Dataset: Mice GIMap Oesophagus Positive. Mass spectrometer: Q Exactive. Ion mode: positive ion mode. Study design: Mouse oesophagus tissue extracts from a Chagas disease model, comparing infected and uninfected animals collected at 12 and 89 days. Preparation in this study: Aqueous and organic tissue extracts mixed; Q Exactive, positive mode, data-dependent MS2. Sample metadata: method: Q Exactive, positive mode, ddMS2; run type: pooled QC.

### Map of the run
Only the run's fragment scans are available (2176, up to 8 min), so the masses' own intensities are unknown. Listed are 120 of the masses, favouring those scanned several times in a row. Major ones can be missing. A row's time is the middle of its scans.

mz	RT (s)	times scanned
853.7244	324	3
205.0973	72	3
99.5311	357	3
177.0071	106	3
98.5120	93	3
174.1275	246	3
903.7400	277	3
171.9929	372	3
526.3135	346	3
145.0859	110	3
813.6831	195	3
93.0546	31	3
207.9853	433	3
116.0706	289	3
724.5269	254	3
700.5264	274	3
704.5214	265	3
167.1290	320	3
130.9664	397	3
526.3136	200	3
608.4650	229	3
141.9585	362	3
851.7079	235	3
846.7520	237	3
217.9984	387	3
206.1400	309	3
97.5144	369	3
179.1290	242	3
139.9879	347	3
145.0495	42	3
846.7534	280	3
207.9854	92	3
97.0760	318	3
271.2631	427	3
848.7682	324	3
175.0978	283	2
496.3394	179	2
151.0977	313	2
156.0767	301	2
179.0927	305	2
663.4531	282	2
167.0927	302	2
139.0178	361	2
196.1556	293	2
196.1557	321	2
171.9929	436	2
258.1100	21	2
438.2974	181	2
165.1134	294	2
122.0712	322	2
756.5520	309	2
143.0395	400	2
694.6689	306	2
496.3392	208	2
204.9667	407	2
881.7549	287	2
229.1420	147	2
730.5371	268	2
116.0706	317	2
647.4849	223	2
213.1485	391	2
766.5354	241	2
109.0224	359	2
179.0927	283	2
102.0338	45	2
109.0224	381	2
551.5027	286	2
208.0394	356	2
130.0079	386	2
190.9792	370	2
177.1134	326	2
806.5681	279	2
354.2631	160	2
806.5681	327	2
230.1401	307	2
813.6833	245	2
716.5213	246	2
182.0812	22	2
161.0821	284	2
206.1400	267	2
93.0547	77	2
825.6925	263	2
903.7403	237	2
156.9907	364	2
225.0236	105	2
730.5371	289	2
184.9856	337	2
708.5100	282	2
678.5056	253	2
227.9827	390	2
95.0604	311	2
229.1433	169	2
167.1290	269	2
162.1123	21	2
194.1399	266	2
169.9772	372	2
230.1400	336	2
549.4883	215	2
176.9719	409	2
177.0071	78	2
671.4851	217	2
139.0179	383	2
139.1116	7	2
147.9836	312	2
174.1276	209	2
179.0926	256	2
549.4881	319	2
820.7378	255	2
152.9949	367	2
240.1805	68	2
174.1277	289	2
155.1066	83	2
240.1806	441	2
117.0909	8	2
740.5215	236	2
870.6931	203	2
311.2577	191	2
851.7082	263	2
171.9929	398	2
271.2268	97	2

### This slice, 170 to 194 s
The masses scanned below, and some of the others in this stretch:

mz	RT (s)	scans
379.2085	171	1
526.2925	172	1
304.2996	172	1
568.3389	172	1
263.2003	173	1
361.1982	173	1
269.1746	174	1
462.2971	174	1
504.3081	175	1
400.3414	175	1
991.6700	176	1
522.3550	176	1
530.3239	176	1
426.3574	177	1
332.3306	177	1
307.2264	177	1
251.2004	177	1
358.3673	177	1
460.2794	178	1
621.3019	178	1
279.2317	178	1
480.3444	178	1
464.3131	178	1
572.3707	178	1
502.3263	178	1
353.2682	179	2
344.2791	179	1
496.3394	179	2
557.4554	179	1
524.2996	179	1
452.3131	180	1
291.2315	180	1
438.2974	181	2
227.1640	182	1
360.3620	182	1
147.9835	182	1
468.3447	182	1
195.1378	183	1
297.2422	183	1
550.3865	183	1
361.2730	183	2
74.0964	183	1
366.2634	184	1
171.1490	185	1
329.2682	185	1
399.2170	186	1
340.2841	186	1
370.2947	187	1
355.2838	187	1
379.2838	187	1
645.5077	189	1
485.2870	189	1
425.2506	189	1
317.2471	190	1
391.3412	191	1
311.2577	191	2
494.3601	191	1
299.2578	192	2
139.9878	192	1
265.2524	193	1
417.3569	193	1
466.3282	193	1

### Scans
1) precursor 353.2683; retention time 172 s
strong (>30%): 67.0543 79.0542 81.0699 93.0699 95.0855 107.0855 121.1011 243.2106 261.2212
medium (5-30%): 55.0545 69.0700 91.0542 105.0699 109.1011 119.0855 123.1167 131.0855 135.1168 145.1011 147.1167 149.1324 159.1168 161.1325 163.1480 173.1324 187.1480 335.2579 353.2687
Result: A weak lead: MG 18:3, C21H36O4, [M+H]+.
Fragment ions:
55.0545 C4H7+
67.0543 C5H7+
69.0700 C5H9+
79.0542 C6H7+
81.0699 C6H9+
91.0542 C7H7+
93.0699 C7H9+
95.0855 C7H11+
105.0699 C8H9+
107.0855 C8H11+
109.1011 C8H13+
119.0855 C9H11+
121.1011 C9H13+
123.1167 C9H15+
131.0855 C10H11+
135.1168 C10H15+
145.1011 C11H13+
147.1167 C11H15+
149.1324 C11H17+
159.1168 C12H15+
161.1325 C12H17+
163.1480 C12H19+
173.1324 C13H17+
187.1480 C14H19+
243.2106 C18H27+
261.2212 C18H29O+
335.2579 C21H35O3+
353.2687 C21H37O4+ (precursor)

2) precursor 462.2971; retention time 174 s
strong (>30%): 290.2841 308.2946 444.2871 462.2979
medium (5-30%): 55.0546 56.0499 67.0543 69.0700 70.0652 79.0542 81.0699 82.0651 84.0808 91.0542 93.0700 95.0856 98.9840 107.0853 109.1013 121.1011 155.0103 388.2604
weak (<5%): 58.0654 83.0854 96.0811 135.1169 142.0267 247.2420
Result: Likely the lipid LPE O-18:3 (C23H44NO6P, [M+H]+).
Fragment ions:
55.0546 C4H7+
56.0499 C3H6N+
58.0654 C3H8N+
67.0543 C5H7+
69.0700 C5H9+
70.0652 C4H8N+
79.0542 C6H7+
81.0699 C6H9+
82.0651 C5H8N+
83.0854 C6H11+
84.0808 C5H10N+
91.0542 C7H7+
93.0700 C7H9+
95.0856 C7H11+
96.0811 C6H10N+
98.9840 H4O4P+
107.0853 C8H11+
109.1013 C8H13+
121.1011 C9H13+
135.1169 C10H15+
142.0267 C2H9NO4P+
155.0103 C3H8O5P+
247.2420 C18H31+
290.2841 C20H36N+
308.2946 C20H38NO+
388.2604 C20H39NO4P+
444.2871 C23H43NO5P+
462.2979 C23H45NO6P+ (precursor)

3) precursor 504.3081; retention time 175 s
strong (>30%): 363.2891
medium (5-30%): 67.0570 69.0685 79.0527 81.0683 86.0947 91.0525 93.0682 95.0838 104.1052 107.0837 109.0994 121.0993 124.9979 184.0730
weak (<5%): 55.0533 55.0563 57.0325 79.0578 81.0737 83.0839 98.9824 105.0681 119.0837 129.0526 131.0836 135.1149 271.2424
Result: Ion formula C25H47NO7P+; adduct and structure open. This scan alone may not settle the call.
Fragment ions:
55.0533 C4H7+
184.0730 C5H15NO4P+
271.2424 C20H31+
363.2891 C23H39O3+

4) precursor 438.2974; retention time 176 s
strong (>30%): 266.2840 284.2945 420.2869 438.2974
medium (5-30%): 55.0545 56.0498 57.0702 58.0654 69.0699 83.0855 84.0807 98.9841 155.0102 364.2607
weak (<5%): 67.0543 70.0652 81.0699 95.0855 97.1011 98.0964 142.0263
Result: Lipid LPE O-16:1 (C21H44NO6P, [M+H]+), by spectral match.
Fragment ions:
81.0699 C6H9+
83.0855 C6H11+
84.0807 C5H10N+
95.0855 C7H11+
97.1011 C7H13+
98.0964 C6H12N+
98.9841 H4O4P+
142.0263 C2H9NO4P+
155.0102 C3H8O5P+
266.2840 C18H36N+
284.2945 C18H38NO+
364.2607 C18H39NO4P+
420.2869 C21H43NO5P+
438.2974 C21H45NO6P+ (precursor)

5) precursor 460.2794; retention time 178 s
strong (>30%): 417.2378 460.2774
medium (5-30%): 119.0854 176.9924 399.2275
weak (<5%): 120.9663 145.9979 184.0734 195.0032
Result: Appears at about the same time as scan 4, and together they fit one molecule, C21H44NO6P, as [M+H]+ there and [M+Na]+ here. A weak lead: LPE O-16:1, C21H44NO6P, [M+Na]+.
Fragment ions:
119.0854 C9H11+
145.9979 C2H6NNaO3P+
176.9924 C3H7NaO5P+
399.2275 C19H37NaO5P+
417.2378 C19H39NaO6P+
460.2774 C21H44NNaO6P+ (precursor)

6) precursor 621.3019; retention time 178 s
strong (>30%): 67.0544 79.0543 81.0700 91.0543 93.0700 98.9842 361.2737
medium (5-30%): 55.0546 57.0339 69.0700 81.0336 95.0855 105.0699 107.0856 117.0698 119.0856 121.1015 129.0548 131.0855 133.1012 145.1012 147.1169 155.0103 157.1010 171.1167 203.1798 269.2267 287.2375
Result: A weak lead: LPI 20:4, C29H49O12P, [M+H]+.
Fragment ions:
55.0546 C4H7+
57.0339 C3H5O+
67.0544 C5H7+
69.0700 C5H9+
79.0543 C6H7+
81.0336 C5H5O+
81.0700 C6H9+
91.0543 C7H7+
93.0700 C7H9+
95.0855 C7H11+
98.9842 H4O4P+
105.0699 C8H9+
107.0856 C8H11+
117.0698 C9H9+
119.0856 C9H11+
121.1015 C9H13+
129.0548 C6H9O3+
131.0855 C10H11+
133.1012 C10H13+
145.1012 C11H13+
147.1169 C11H15+
155.0103 C3H8O5P+
157.1010 C12H13+
171.1167 C13H15+
203.1798 C15H23+
269.2267 C20H29+
287.2375 C20H31O+
361.2737 C23H37O3+

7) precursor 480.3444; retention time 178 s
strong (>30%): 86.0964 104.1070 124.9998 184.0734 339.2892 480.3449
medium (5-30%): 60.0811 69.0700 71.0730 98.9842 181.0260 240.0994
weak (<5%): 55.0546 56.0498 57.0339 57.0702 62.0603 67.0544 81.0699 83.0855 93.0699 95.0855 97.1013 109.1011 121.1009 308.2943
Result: Tentative: LPC O-16:1 (C24H50NO6P, [M+H]+).
Fragment ions:
57.0339 C3H5O+
57.0702 C4H9+
60.0811 C3H10N+
69.0700 C5H9+
81.0699 C6H9+
83.0855 C6H11+
86.0964 C5H12N+
95.0855 C7H11+
97.1013 C7H13+
98.9842 H4O4P+
104.1070 C5H14NO+
109.1011 C8H13+
124.9998 C2H6O4P+
181.0260 C5H10O5P+
184.0734 C5H15NO4P+
240.0994 C8H19NO5P+
339.2892 C21H39O3+
480.3449 C24H51NO6P+ (precursor)

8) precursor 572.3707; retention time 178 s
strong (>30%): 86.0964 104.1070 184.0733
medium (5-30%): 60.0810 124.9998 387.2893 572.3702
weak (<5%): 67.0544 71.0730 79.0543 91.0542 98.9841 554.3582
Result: Tentative composition C28H56NNaO7P+. This ion alone may not settle the call.
Fragment ions:
60.0810 C3H10N+
86.0964 C5H12N+
104.1070 C5H14NO+
387.2893 C25H39O3+
572.3702 C28H56NNaO7P+ (precursor)

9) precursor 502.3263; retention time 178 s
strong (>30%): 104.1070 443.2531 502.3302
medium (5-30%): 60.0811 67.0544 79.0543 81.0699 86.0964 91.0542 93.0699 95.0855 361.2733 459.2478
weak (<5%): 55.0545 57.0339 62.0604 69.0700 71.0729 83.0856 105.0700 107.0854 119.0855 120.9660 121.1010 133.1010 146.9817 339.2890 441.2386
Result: Appears at about the same time as scan 7, and together they fit one molecule, C24H50NO6P, as [M+H]+ there and [M+Na]+ here. The ion is then C24H50NNaO6P+.
Fragment ions:
60.0811 C3H10N+
67.0544 C5H7+
69.0700 C5H9+
79.0543 C6H7+
81.0699 C6H9+
86.0964 C5H12N+
91.0542 C7H7+
93.0699 C7H9+
95.0855 C7H11+
104.1070 C5H14NO+
105.0700 C8H9+
361.2733 C23H37O3+
443.2531 C21H41NaO6P+
502.3302 C24H50NNaO6P+ (precursor)

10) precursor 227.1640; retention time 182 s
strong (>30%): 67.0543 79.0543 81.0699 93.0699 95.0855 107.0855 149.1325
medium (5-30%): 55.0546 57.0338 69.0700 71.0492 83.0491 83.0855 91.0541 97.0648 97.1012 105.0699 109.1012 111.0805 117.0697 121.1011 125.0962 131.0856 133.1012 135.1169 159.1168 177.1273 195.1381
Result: Likely formula C13H22O3 ([M+H]+, ion C13H23O3+).
Fragment ions:
55.0546 C4H7+
57.0338 C3H5O+
67.0543 C5H7+
69.0700 C5H9+
71.0492 C4H7O+
79.0543 C6H7+
81.0699 C6H9+
83.0491 C5H7O+
83.0855 C6H11+
91.0541 C7H7+
93.0699 C7H9+
95.0855 C7H11+
97.0648 C6H9O+
97.1012 C7H13+
105.0699 C8H9+
107.0855 C8H11+
109.1012 C8H13+
111.0805 C7H11O+
117.0697 C9H9+
121.1011 C9H13+
125.0962 C8H13O+
131.0856 C10H11+
133.1012 C10H13+
135.1169 C10H15+
149.1325 C11H17+
159.1168 C12H15+
177.1273 C12H17O+
195.1381 C12H19O2+

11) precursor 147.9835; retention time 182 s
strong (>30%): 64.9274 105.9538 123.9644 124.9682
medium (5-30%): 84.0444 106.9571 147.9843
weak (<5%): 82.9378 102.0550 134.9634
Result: Likely inorganic or metal-containing ion.

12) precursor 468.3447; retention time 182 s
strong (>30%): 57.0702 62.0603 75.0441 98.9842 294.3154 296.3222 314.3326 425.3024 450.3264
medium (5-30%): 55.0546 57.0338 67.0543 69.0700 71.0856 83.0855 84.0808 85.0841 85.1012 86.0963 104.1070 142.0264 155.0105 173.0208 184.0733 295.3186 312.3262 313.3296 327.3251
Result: Mass differences fit C2H8NO4P to 327.3251. Fragments with one fitting formula: 104.1070 C5H14NO+, 86.0963 C5H12N+, 85.1012 C6H13+, 84.0808 C5H10N+, 83.0855 C6H11+, 75.0441 C3H7O2+, 71.0856 C5H11+, 69.0700 C5H9+, 67.0543 C5H7+, 62.0603 C2H8NO+, 57.0702 C4H9+, 57.0338 C3H5O+, 55.0546 C4H7+.

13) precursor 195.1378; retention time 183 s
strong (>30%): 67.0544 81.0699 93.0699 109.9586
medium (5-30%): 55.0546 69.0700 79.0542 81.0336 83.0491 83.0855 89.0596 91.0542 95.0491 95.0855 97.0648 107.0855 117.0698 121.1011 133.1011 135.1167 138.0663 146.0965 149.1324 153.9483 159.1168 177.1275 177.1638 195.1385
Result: Ion formula C12H19O2+; adduct and structure open.
Fragment ions:
55.0546 C4H7+
67.0544 C5H7+
69.0700 C5H9+
79.0542 C6H7+
81.0336 C5H5O+
81.0699 C6H9+
83.0491 C5H7O+
83.0855 C6H11+
91.0542 C7H7+
93.0699 C7H9+
95.0491 C6H7O+
95.0855 C7H11+
97.0648 C6H9O+
107.0855 C8H11+
117.0698 C9H9+
121.1011 C9H13+
133.1011 C10H13+
135.1167 C10H15+
149.1324 C11H17+
159.1168 C12H15+
177.1275 C12H17O+
195.1385 C12H19O2+ (precursor)

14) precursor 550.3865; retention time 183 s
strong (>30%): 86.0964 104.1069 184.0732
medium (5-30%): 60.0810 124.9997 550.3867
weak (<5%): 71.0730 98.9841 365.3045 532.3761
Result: lysophosphatidylcholine; LPC 20:1; C28H56NO7P; [M+H]+.
Fragment ions:
60.0810 C3H10N+
86.0964 C5H12N+
104.1069 C5H14NO+
124.9997 C2H6O4P+
184.0732 C5H15NO4P+
550.3867 C28H57NO7P+ (precursor)

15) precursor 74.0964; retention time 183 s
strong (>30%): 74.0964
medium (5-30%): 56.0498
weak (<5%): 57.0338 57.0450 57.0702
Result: Tentative composition C4H12N+.

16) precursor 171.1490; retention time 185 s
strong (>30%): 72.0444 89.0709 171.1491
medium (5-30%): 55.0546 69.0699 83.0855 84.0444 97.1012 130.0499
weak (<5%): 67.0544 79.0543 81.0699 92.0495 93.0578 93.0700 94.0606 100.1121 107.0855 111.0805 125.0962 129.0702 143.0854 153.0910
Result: Likely formula C9H18N2O ([M+H]+, ion C9H19N2O+).
Fragment ions:
55.0546 C4H7+
69.0699 C5H9+
72.0444 C3H6NO+
79.0543 C6H7+
83.0855 C6H11+
84.0444 C4H6NO+
89.0709 C3H9N2O+
97.1012 C7H13+
107.0855 C8H11+
125.0962 C8H13O+
171.1491 C9H19N2O+ (precursor)
Ranked candidates for C9H18N2O [M+H]+:
3-Cyclohexyl-1,1-dimethylurea, CN(C)C(=O)NC1CCCCC1: 32%
not listed: 68%

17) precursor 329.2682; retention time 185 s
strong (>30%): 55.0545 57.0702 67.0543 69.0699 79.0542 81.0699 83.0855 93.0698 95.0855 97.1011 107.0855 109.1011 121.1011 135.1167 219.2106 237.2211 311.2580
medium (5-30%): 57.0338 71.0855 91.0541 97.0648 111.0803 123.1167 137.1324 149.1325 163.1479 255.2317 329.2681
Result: A weak lead: MG 16:1, C19H36O4, [M+H]+.
Fragment ions:
55.0545 C4H7+
57.0338 C3H5O+
57.0702 C4H9+
67.0543 C5H7+
69.0699 C5H9+
71.0855 C5H11+
79.0542 C6H7+
81.0699 C6H9+
83.0855 C6H11+
91.0541 C7H7+
93.0698 C7H9+
95.0855 C7H11+
97.0648 C6H9O+
97.1011 C7H13+
107.0855 C8H11+
109.1011 C8H13+
111.0803 C7H11O+
121.1011 C9H13+
123.1167 C9H15+
135.1167 C10H15+
137.1324 C10H17+
149.1325 C11H17+
163.1479 C12H19+
219.2106 C16H27+
237.2211 C16H29O+
255.2317 C16H31O2+
311.2580 C19H35O3+
329.2681 C19H37O4+ (precursor)

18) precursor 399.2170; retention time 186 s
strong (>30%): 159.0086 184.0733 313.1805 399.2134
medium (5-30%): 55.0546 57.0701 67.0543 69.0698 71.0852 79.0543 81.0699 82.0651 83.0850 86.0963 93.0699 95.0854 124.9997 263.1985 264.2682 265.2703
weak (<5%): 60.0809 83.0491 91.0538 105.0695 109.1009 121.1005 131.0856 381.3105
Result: Fragments with one fitting formula: 105.0695 C8H9+, 95.0854 C7H11+, 93.0699 C7H9+, 86.0963 C5H12N+, 83.0850 C6H11+, 82.0651 C5H8N+, 81.0699 C6H9+, 79.0543 C6H7+, 71.0852 C5H11+, 69.0698 C5H9+, 67.0543 C5H7+, 57.0701 C4H9+, 55.0546 C4H7+.

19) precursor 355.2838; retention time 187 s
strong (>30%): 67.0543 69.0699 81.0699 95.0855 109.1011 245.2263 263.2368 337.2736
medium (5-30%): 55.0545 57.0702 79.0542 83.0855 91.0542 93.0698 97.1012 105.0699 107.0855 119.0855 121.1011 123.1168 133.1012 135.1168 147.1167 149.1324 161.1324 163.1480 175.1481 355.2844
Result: Likely formula C21H38O4 ([M+H]+, ion C21H39O4+).
Fragment ions:
55.0545 C4H7+
57.0702 C4H9+
67.0543 C5H7+
69.0699 C5H9+
79.0542 C6H7+
81.0699 C6H9+
83.0855 C6H11+
91.0542 C7H7+
93.0698 C7H9+
95.0855 C7H11+
97.1012 C7H13+
105.0699 C8H9+
107.0855 C8H11+
109.1011 C8H13+
119.0855 C9H11+
121.1011 C9H13+
123.1168 C9H15+
133.1012 C10H13+
135.1168 C10H15+
147.1167 C11H15+
149.1324 C11H17+
161.1324 C12H17+
163.1480 C12H19+
175.1481 C13H19+
245.2263 C18H29+
263.2368 C18H31O+
337.2736 C21H37O3+
355.2844 C21H39O4+ (precursor)

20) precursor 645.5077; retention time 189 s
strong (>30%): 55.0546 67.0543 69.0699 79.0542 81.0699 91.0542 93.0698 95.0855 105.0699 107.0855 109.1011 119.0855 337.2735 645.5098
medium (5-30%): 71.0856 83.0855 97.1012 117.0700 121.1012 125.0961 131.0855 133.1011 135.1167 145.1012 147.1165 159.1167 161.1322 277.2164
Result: Tentative composition C40H69O6+.
Fragment ions:
55.0546 C4H7+
67.0543 C5H7+
69.0699 C5H9+
71.0856 C5H11+
79.0542 C6H7+
81.0699 C6H9+
83.0855 C6H11+
91.0542 C7H7+
93.0698 C7H9+
95.0855 C7H11+
97.1012 C7H13+
105.0699 C8H9+
107.0855 C8H11+
109.1011 C8H13+
117.0700 C9H9+
119.0855 C9H11+
121.1012 C9H13+
125.0961 C8H13O+
131.0855 C10H11+
133.1011 C10H13+
135.1167 C10H15+
145.1012 C11H13+
147.1165 C11H15+
159.1167 C12H15+
161.1322 C12H17+
277.2164 C18H29O2+
337.2735 C21H37O3+
645.5098 C40H69O6+ (precursor)

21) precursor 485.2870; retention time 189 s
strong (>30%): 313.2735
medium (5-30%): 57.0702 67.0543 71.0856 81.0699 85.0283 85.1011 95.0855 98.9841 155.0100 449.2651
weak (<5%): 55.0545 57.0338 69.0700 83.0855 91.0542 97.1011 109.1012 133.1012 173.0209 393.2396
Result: A weak lead: LPG 16:0, C22H45O9P, [M+H]+.
Fragment ions:
57.0338 C3H5O+
57.0702 C4H9+
67.0543 C5H7+
71.0856 C5H11+
81.0699 C6H9+
83.0855 C6H11+
85.0283 C4H5O2+
85.1011 C6H13+
95.0855 C7H11+
98.9841 H4O4P+
109.1012 C8H13+
155.0100 C3H8O5P+
313.2735 C19H37O3+
449.2651 C22H42O7P+

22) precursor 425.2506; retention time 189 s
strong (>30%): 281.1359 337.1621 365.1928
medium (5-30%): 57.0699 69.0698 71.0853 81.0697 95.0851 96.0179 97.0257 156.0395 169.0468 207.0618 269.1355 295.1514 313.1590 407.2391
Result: Likely formula C21H38O7 ([M+Na]+, ion C21H38NaO7+). This scan alone may not settle the call.
Fragment ions:
57.0699 C4H9+
69.0698 C5H9+
71.0853 C5H11+
81.0697 C6H9+
95.0851 C7H11+
97.0257 C3H6NaO2+
169.0468 C6H10NaO4+
207.0618 C9H12NaO4+
269.1355 C12H22NaO5+
281.1359 C13H22NaO5+
295.1514 C14H24NaO5+
337.1621 C16H26NaO6+
365.1928 C18H30NaO6+
407.2391 C21H36NaO6+

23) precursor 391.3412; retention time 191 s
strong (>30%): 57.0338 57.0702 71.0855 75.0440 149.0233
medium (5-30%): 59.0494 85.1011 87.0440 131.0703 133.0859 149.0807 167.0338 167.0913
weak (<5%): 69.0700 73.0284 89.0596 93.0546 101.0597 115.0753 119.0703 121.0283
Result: Ion formula C22H47O5+; adduct and structure open. Class: Glycerolipids.
Fragment ions:
57.0338 C3H5O+
57.0702 C4H9+
59.0494 C3H7O+
71.0855 C5H11+
75.0440 C3H7O2+
85.1011 C6H13+
87.0440 C4H7O2+
93.0546 C3H9O3+
115.0753 C6H11O2+
131.0703 C6H11O3+
149.0807 C6H13O4+
167.0913 C6H15O5+

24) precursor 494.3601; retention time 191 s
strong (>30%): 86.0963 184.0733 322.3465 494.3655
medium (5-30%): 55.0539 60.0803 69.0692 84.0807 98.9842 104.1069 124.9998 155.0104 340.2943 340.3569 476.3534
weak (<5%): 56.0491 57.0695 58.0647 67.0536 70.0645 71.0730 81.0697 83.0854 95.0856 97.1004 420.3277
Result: A weak lead: LPC O-17:1, C25H52NO6P, [M+H]+.
Fragment ions:
55.0539 C4H7+
56.0491 C3H6N+
60.0803 C3H10N+
67.0536 C5H7+
69.0692 C5H9+
81.0697 C6H9+
83.0854 C6H11+
84.0807 C5H10N+
86.0963 C5H12N+
95.0856 C7H11+
98.9842 H4O4P+
104.1069 C5H14NO+
124.9998 C2H6O4P+
155.0104 C3H8O5P+
184.0733 C5H15NO4P+
322.3465 C22H44N+
340.3569 C22H46NO+
494.3655 C25H53NO6P+ (precursor)

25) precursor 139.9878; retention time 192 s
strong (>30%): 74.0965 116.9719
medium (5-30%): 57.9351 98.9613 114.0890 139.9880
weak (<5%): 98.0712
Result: Likely inorganic or metal-containing ion. This scan alone may not settle the call.

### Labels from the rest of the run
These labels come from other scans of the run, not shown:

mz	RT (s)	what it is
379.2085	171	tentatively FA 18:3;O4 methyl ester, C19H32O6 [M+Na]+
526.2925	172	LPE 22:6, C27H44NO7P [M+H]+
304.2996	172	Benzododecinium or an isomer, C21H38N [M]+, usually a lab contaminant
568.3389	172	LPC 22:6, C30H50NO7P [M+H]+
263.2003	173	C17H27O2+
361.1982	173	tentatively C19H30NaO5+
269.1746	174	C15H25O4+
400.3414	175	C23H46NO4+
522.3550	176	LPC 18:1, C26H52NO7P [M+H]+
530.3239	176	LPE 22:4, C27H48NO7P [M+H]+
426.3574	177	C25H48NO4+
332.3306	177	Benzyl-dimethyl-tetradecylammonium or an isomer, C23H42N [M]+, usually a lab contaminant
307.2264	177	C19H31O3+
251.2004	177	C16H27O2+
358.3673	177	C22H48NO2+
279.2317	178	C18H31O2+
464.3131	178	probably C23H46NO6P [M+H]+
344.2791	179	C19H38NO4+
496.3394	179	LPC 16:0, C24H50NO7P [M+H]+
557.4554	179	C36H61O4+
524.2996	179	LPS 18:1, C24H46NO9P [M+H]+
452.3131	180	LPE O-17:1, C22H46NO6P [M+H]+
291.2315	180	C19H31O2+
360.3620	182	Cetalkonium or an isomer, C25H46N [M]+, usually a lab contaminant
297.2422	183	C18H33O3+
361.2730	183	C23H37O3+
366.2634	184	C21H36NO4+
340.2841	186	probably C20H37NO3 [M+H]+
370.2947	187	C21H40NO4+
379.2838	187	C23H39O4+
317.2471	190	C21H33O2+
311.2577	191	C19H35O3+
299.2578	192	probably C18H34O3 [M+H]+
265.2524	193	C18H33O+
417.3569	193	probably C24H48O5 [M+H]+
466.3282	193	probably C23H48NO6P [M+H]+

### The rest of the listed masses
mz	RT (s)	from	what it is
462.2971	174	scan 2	likely LPE O-18:3, C23H44NO6P [M+H]+
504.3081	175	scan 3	probably C25H47NO7P+
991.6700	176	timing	probably [2M+H]+ of the molecule that gives 496.3394 (LPC 16:0)
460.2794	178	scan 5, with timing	probably [M+Na]+ of the molecule that gives 438.2974 (putatively LPE O-16:1)
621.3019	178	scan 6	tentatively LPI 20:4, C29H49O12P [M+H]+
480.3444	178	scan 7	tentatively LPC O-16:1 or an isomer, C24H50NO6P [M+H]+
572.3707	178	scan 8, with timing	probably [M+Na]+ of the molecule that gives 550.3865 (LPC 20:1)
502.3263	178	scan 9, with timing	probably [M+Na]+ of the molecule that gives 480.3444 (tentatively LPC O-16:1 or an isomer)
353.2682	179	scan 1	tentatively MG 18:3, C21H36O4 [M+H]+
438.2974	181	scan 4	putatively LPE O-16:1, C21H44NO6P [M+H]+
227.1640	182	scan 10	probably C13H22O3 [M+H]+
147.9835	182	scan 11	probably an inorganic or metal-containing ion
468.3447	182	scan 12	unknown
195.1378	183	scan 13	C12H19O2+
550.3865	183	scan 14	LPC 20:1, C28H56NO7P [M+H]+
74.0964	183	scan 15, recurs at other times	tentatively C4H12N+ (perhaps background, or a peak's tail)
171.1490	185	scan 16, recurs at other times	probably C9H18N2O [M+H]+ (perhaps background, or a peak's tail)
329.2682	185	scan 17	tentatively MG 16:1, C19H36O4 [M+H]+
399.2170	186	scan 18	unknown
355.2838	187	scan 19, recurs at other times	probably C21H38O4 [M+H]+ (perhaps background, or a peak's tail)
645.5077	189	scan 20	tentatively C40H69O6+
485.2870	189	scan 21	tentatively LPG 16:0, C22H45O9P [M+H]+
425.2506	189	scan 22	probably C21H38O7 [M+Na]+
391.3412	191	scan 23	C22H47O5+
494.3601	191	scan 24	tentatively LPC O-17:1, C25H52NO6P [M+H]+
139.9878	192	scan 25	probably an inorganic or metal-containing ion

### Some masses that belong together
- At 178 s, 2 masses probably come from one molecule, tentatively LPC O-16:1 or an isomer (C24H50NO6P): 480.3444 [M+H]+ and 502.3263 [M+Na]+.
- At 179 s, 2 masses probably come from one molecule, LPC 16:0 (C24H50NO7P): 496.3394 [M+H]+ and 991.6700 [2M+H]+.
- At 181 s, 2 masses probably come from one molecule, putatively LPE O-16:1 (C21H44NO6P): 438.2974 [M+H]+ and 460.2794 [M+Na]+.
- At 183 s, 2 masses probably come from one molecule, LPC 20:1 (C28H56NO7P): 550.3865 [M+H]+ and 572.3707 [M+Na]+.